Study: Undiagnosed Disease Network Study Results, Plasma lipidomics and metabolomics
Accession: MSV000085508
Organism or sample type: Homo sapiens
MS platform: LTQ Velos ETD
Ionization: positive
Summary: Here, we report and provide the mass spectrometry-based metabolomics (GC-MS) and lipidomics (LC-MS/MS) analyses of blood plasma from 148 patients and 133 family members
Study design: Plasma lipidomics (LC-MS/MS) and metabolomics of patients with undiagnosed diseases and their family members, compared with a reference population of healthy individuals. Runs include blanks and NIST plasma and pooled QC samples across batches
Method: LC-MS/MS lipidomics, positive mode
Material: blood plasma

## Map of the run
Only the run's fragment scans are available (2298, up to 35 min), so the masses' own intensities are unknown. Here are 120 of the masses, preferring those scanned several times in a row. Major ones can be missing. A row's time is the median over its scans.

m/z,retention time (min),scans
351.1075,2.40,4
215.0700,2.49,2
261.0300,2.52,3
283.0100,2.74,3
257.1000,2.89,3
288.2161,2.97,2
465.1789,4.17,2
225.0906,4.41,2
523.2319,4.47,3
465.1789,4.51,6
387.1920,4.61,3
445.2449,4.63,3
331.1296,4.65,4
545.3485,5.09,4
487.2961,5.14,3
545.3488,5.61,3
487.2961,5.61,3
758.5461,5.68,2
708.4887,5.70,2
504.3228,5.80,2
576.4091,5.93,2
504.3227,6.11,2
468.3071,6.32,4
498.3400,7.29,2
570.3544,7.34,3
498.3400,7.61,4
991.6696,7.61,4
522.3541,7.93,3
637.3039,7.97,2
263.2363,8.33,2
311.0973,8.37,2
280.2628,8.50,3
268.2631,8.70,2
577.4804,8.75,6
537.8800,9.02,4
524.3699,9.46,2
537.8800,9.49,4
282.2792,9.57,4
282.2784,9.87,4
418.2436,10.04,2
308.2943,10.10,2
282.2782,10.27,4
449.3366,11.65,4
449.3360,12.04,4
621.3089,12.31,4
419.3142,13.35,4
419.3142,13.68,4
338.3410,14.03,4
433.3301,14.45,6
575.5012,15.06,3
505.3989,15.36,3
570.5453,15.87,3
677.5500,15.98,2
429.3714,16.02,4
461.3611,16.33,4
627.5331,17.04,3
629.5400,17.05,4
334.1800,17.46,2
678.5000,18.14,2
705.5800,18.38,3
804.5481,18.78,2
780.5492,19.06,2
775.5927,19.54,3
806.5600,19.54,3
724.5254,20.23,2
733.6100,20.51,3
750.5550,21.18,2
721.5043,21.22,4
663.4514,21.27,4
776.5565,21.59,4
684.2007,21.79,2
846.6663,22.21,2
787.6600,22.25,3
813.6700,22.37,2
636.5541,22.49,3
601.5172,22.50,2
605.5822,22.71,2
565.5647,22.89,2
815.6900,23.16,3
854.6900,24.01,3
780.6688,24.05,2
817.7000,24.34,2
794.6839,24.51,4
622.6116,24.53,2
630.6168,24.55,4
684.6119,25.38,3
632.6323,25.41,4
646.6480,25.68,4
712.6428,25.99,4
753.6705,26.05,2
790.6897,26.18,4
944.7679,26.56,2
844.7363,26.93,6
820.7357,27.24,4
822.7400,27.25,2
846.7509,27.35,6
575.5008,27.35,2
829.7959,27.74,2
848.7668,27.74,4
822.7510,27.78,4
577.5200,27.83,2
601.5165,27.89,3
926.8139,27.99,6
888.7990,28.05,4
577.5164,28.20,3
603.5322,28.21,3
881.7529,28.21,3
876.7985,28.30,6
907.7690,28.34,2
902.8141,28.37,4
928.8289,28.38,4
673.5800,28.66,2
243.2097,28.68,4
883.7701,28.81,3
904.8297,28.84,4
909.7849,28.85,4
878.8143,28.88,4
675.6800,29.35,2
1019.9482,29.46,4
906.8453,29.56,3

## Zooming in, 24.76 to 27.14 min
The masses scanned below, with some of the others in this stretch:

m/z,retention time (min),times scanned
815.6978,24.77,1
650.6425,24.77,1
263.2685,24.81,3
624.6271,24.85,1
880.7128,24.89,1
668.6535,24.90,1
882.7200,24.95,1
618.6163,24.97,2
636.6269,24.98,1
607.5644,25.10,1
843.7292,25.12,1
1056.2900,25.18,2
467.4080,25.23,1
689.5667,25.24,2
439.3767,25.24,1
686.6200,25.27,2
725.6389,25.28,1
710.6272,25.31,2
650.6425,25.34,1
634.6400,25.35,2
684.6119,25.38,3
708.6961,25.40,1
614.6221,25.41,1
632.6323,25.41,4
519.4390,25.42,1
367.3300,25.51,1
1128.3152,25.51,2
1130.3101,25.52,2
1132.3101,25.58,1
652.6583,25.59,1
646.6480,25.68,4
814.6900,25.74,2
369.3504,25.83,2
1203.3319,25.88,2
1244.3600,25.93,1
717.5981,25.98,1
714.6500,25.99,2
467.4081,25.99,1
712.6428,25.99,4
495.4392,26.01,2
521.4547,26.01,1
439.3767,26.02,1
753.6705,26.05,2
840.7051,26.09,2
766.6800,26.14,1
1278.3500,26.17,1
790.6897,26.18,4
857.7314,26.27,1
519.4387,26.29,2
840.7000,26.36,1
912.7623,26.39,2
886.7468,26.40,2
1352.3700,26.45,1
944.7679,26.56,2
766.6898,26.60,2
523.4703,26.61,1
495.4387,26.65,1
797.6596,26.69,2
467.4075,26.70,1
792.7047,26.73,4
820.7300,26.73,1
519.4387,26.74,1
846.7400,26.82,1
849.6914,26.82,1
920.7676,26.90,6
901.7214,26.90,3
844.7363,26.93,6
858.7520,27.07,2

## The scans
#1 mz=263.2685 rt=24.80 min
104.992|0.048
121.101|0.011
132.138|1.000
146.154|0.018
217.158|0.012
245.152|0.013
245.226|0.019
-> Ion formula probably C14H35N2O2+.
Annotated peaks: 132.138 C7H18NO+

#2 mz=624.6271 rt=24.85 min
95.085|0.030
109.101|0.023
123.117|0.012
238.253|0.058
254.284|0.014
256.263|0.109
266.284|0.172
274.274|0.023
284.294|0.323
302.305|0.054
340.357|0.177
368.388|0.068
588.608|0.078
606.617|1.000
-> C40H81NO3, seen as [M+H]+: Cer 40:0;O2. Only the total of carbons and double bonds is known.
Annotated peaks: 95.085 C7H11+; 109.101 C8H13+; 123.117 C9H15+; 238.253 C16H32N+; 254.284 C17H36N+; 256.263 C16H34NO+; 266.284 C18H36N+; 274.274 C16H36NO2+; 284.294 C18H38NO+; 302.305 C18H40NO2+; 340.357 C22H46NO+; 368.388 C24H50NO+; 588.608 C40H78NO+; 606.617 C40H80NO2+

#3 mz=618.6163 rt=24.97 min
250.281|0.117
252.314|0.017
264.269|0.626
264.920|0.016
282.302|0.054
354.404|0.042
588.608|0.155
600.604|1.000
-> ceramide; Cer 18:1;O2/23:0; C41H81NO3; [M+H-H2O]+. Double-bond positions are not determined.
Annotated peaks: 264.269 C18H34N+; 588.608 C40H78NO+

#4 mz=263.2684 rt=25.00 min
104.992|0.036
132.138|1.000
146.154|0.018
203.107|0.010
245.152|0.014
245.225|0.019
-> Ion formula probably C14H35N2O2+.
Annotated peaks: 132.138 C7H18NO+

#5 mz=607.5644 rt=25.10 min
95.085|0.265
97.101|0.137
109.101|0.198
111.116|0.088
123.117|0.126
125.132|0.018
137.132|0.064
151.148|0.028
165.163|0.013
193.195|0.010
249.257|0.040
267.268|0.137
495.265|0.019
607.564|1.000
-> Ion formula C39H75O4+; adduct and structure open. Likely class: Glycerolipids.
Annotated peaks: 95.085 C7H11+; 97.101 C7H13+; 109.101 C8H13+; 111.116 C8H15+; 123.117 C9H15+; 125.132 C9H17+; 137.132 C10H17+; 151.148 C11H19+; 165.163 C12H21+; 249.257 C18H33+; 267.268 C18H35O+; 607.564 precursor

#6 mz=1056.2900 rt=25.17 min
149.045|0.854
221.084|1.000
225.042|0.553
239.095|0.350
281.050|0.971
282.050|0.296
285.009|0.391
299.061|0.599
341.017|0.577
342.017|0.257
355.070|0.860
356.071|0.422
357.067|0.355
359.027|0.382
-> Small ions: 149.045 C5H9O5+. No confident formula. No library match.

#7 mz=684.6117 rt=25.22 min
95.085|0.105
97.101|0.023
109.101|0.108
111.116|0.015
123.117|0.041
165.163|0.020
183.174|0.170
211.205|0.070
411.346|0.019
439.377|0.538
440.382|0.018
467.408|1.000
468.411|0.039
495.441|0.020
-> triacylglycerol; TG 38:0; C41H78O6; [M+NH4]+.
Annotated peaks: 95.085 C7H11+; 109.101 C8H13+; 123.117 C9H15+; 183.174 C12H23O+; 211.205 C14H27O+; 439.377 C27H51O4+; 467.408 C29H55O4+

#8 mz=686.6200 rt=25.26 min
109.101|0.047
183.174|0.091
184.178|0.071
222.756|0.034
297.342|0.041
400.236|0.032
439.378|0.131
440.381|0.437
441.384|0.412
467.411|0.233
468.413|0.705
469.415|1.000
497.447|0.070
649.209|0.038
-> Ion formula probably C41H82NO6+. The selected precursor is its M+2 isotope peak.

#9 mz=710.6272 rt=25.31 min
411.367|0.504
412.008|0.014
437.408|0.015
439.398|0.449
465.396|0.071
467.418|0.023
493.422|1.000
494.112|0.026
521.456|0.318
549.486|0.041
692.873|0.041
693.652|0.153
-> Ion formula C43H84NO6+; adduct and structure open.

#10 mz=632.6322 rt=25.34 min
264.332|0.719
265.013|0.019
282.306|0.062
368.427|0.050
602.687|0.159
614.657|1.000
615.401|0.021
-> Ion formula probably C42H82NO2+. A better scan would help confirm this. Some main peaks are unassigned, so the spectrum may be mixed.

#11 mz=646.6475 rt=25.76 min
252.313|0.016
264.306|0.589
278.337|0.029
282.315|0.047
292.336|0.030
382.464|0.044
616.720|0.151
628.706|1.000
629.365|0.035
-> Ion formula C43H84NO2+; adduct and structure open. A better scan would help confirm this. Some main peaks are unassigned, so the spectrum may be mixed.

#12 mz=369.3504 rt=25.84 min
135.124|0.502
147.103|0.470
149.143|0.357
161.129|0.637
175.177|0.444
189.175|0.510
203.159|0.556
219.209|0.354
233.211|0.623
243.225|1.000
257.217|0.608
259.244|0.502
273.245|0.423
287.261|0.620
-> Ion formula probably C27H45+. A better scan would help confirm this. Some main peaks are unassigned, so the spectrum may be mixed.

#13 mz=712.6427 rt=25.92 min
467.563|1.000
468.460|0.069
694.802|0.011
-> Ion formula probably C43H86NO6+.

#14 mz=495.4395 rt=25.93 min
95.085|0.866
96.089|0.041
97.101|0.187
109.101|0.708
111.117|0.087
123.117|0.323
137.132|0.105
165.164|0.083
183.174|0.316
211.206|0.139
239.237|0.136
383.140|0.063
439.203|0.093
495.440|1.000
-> Ion formula probably C31H59O4+.
Annotated peaks: 95.085 C7H11+; 97.101 C7H13+; 109.101 C8H13+; 111.117 C8H15+; 123.117 C9H15+; 137.132 C10H17+; 165.164 C12H21+; 183.174 C12H23O+; 211.206 C14H27O+; 239.237 C16H31O+; 495.440 precursor

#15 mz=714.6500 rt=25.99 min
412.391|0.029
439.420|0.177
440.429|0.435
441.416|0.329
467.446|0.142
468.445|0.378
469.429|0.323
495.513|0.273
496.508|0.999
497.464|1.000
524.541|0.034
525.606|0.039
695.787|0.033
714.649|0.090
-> Ion formula probably C43H86NO6+. The selected precursor is its M+2 isotope peak.

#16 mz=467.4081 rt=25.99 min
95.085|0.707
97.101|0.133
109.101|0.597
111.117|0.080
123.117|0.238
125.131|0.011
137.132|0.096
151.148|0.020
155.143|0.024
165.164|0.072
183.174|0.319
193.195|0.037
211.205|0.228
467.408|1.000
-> Ion formula probably C29H55O4+.
Annotated peaks: 95.085 C7H11+; 97.101 C7H13+; 109.101 C8H13+; 111.117 C8H15+; 123.117 C9H15+; 137.132 C10H17+; 165.164 C12H21+; 183.174 C12H23O+; 193.195 C14H25+; 211.205 C14H27O+; 467.408 precursor

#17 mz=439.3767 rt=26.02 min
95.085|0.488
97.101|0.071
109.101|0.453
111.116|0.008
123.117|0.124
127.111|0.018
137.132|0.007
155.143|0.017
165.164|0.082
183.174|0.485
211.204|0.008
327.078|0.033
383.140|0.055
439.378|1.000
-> Ion formula probably C27H51O4+. Likely class: Glycerolipids.
Annotated peaks: 95.085 C7H11+; 97.101 C7H13+; 109.101 C8H13+; 123.117 C9H15+; 165.164 C12H21+; 183.174 C12H23O+; 439.378 precursor

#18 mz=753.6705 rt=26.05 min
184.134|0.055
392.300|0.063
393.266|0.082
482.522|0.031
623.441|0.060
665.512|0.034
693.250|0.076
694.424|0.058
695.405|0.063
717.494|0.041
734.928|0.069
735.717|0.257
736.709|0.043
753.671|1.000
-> Ion formula probably C45H89N2O6+. Another ion of the same compound would help confirm this.

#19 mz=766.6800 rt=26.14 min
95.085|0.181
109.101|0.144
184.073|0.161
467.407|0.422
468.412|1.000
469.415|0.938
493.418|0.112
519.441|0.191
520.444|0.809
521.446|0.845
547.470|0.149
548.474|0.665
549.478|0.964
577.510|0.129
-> Ion formula probably C47H90NO6+. The selected precursor is its M+2 isotope peak.

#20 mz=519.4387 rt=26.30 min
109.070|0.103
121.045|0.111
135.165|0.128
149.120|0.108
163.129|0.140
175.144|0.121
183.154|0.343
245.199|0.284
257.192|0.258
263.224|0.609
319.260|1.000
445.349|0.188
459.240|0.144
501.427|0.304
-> Ion formula C33H59O4+; adduct and structure open. A better scan would help confirm this.

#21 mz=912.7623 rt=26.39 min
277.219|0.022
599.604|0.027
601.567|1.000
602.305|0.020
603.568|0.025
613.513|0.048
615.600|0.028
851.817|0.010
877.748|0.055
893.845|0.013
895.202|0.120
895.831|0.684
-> Ion formula probably C57H102NO7+. A better scan would help confirm this.

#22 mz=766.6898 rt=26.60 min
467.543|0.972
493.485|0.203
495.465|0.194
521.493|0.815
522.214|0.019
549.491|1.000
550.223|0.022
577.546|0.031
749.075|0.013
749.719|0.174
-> Ion formula probably C47H92NO6+.

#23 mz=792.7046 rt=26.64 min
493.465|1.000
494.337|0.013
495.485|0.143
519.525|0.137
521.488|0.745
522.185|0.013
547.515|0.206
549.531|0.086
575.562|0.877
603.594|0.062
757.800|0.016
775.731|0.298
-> Ion formula C49H94NO6+; adduct and structure open. A better scan would help confirm this.

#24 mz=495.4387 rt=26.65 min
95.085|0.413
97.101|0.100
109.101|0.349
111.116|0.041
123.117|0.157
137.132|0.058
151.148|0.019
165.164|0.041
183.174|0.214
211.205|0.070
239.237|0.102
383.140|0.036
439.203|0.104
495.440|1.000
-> Ion formula probably C31H59O4+.
Annotated peaks: 95.085 C7H11+; 97.101 C7H13+; 109.101 C8H13+; 111.116 C8H15+; 123.117 C9H15+; 137.132 C10H17+; 151.148 C11H19+; 165.164 C12H21+; 183.174 C12H23O+; 211.205 C14H27O+; 239.237 C16H31O+; 495.440 precursor

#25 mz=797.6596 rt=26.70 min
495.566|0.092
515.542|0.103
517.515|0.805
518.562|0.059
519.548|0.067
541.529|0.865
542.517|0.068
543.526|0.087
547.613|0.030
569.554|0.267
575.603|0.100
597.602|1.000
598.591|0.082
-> Ion formula C49H90NaO6+; adduct and structure open. A better scan would help confirm this.

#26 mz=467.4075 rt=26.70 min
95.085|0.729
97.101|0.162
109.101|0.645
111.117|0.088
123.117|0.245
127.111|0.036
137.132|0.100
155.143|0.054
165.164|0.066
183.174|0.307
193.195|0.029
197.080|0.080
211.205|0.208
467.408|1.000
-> Ion formula probably C29H55O4+.
Annotated peaks: 95.085 C7H11+; 97.101 C7H13+; 109.101 C8H13+; 111.117 C8H15+; 123.117 C9H15+; 127.111 C8H15O+; 137.132 C10H17+; 155.143 C10H19O+; 165.164 C12H21+; 183.174 C12H23O+; 211.205 C14H27O+; 467.408 precursor

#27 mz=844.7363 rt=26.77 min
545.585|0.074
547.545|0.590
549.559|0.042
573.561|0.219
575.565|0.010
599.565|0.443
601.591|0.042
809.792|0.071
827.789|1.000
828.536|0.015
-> Ion formula probably C53H98NO6+.
Annotated peaks: 547.545 C37H71O2+; 549.559 C37H73O2+; 573.561 C39H73O2+; 599.565 C40H73NO2+•; 601.591 C41H77O2+

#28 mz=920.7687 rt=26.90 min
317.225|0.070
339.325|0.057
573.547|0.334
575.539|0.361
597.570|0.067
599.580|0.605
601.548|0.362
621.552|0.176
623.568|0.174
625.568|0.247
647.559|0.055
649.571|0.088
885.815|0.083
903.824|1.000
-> Ion formula probably C59H102NO6+.

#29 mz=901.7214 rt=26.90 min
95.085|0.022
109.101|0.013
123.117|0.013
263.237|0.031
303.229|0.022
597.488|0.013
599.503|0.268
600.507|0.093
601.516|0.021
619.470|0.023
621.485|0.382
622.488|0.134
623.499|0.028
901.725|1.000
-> Ion formula probably C57H98NaO6+.
Annotated peaks: 95.085 C7H11+; 263.237 C18H31O+; 303.229 C18H32NaO2+; 599.503 C39H67O4+; 623.499 C39H68NaO4+; 901.725 precursor

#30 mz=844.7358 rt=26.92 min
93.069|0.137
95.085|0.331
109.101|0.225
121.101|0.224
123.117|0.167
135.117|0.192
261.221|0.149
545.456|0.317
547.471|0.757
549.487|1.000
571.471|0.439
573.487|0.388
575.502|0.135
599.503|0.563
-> Lipid: TG 50:4 (C53H94O6, [M+NH4]+). Sum composition; the individual chains are not resolved.
Annotated peaks: 93.069 C7H9+; 95.085 C7H11+; 109.101 C8H13+; 121.101 C9H13+; 123.117 C9H15+; 135.117 C10H15+; 261.221 C18H29O+; 545.456 C35H61O4+; 547.471 C35H63O4+; 549.487 C35H65O4+; 571.471 C37H63O4+; 573.487 C37H65O4+; 575.502 C37H67O4+; 599.503 C39H67O4+

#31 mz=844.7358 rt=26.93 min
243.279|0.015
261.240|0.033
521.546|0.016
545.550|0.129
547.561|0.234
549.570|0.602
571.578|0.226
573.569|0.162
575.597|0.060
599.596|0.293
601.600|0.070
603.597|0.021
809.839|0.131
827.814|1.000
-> Ion formula probably C53H98NO6+.

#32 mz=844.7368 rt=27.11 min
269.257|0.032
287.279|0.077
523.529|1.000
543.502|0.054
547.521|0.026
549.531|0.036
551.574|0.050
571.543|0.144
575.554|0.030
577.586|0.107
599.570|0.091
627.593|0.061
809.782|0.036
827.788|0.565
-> Ion formula probably C53H98NO6+.

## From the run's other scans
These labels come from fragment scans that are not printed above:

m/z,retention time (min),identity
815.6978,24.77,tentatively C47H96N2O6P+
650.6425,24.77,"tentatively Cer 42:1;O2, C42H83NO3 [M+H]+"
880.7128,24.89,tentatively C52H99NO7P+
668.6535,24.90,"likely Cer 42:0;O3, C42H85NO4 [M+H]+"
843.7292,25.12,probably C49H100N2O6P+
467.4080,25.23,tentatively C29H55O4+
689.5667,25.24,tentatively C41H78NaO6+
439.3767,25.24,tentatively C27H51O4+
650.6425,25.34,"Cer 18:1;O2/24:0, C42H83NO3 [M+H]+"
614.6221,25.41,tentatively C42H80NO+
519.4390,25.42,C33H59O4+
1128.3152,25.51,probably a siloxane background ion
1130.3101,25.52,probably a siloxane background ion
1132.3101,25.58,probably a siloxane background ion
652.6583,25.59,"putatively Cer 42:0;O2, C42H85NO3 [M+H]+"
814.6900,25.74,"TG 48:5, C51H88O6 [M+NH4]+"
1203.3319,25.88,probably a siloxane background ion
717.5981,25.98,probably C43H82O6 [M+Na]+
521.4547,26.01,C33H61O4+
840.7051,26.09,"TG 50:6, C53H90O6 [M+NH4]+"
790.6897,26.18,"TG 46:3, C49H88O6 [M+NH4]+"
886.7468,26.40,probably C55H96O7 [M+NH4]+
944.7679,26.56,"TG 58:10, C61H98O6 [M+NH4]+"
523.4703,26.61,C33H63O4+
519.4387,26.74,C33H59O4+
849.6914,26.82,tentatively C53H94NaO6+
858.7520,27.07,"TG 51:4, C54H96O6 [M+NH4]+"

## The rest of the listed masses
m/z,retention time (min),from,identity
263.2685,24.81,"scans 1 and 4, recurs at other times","tentatively C14H35N2O2+ (perhaps background, or a peak's tail)"
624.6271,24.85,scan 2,"putatively Cer 40:0;O2, C40H81NO3 [M+H]+"
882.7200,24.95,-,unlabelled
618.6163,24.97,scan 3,"Cer 18:1;O2/23:0, C41H81NO3 [M+H-H2O]+"
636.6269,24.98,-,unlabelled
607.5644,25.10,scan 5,C39H75O4+
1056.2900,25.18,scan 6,unlabelled
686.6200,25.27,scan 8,perhaps an isotope peak of C41H82NO6+
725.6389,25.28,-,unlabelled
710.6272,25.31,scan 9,probably C43H84NO6+
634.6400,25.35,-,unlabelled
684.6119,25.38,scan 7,"TG 38:0, C41H78O6 [M+NH4]+"
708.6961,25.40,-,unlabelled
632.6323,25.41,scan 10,tentatively C42H82NO2+ (the spectrum may be mixed)
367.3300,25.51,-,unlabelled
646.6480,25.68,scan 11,probably C43H84NO2+ (the spectrum may be mixed)
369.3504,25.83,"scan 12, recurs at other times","tentatively C27H45+ (the spectrum may be mixed) (perhaps background, or a peak's tail)"
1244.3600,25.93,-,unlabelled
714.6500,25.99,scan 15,perhaps an isotope peak of C43H86NO6+
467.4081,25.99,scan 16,tentatively C29H55O4+
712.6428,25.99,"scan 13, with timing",probably [M+NH4]+ of the molecule that gives 717.5981 (C43H82O6)
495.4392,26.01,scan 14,tentatively C31H59O4+
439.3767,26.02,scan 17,tentatively C27H51O4+
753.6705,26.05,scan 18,tentatively C45H89N2O6+
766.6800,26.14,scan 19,perhaps an isotope peak of C47H90NO6+
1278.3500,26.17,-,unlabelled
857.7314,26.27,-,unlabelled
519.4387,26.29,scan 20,probably C33H59O4+
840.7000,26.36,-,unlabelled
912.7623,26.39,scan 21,tentatively C57H102NO7+
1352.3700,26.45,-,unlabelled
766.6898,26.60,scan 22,tentatively C47H92NO6+
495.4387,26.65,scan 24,tentatively C31H59O4+
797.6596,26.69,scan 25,probably C49H90NaO6+
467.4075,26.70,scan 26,tentatively C29H55O4+
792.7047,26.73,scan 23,probably C49H94NO6+
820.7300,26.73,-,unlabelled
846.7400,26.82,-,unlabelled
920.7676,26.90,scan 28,tentatively C59H102NO6+
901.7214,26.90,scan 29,tentatively C57H98NaO6+
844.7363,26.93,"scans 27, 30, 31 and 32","TG 50:4, C53H94O6 [M+NH4]+"

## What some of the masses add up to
- At 25.98 min, 2 masses probably come from one molecule, C43H82O6: 717.5981 [M+Na]+ and 712.6428 [M+NH4]+.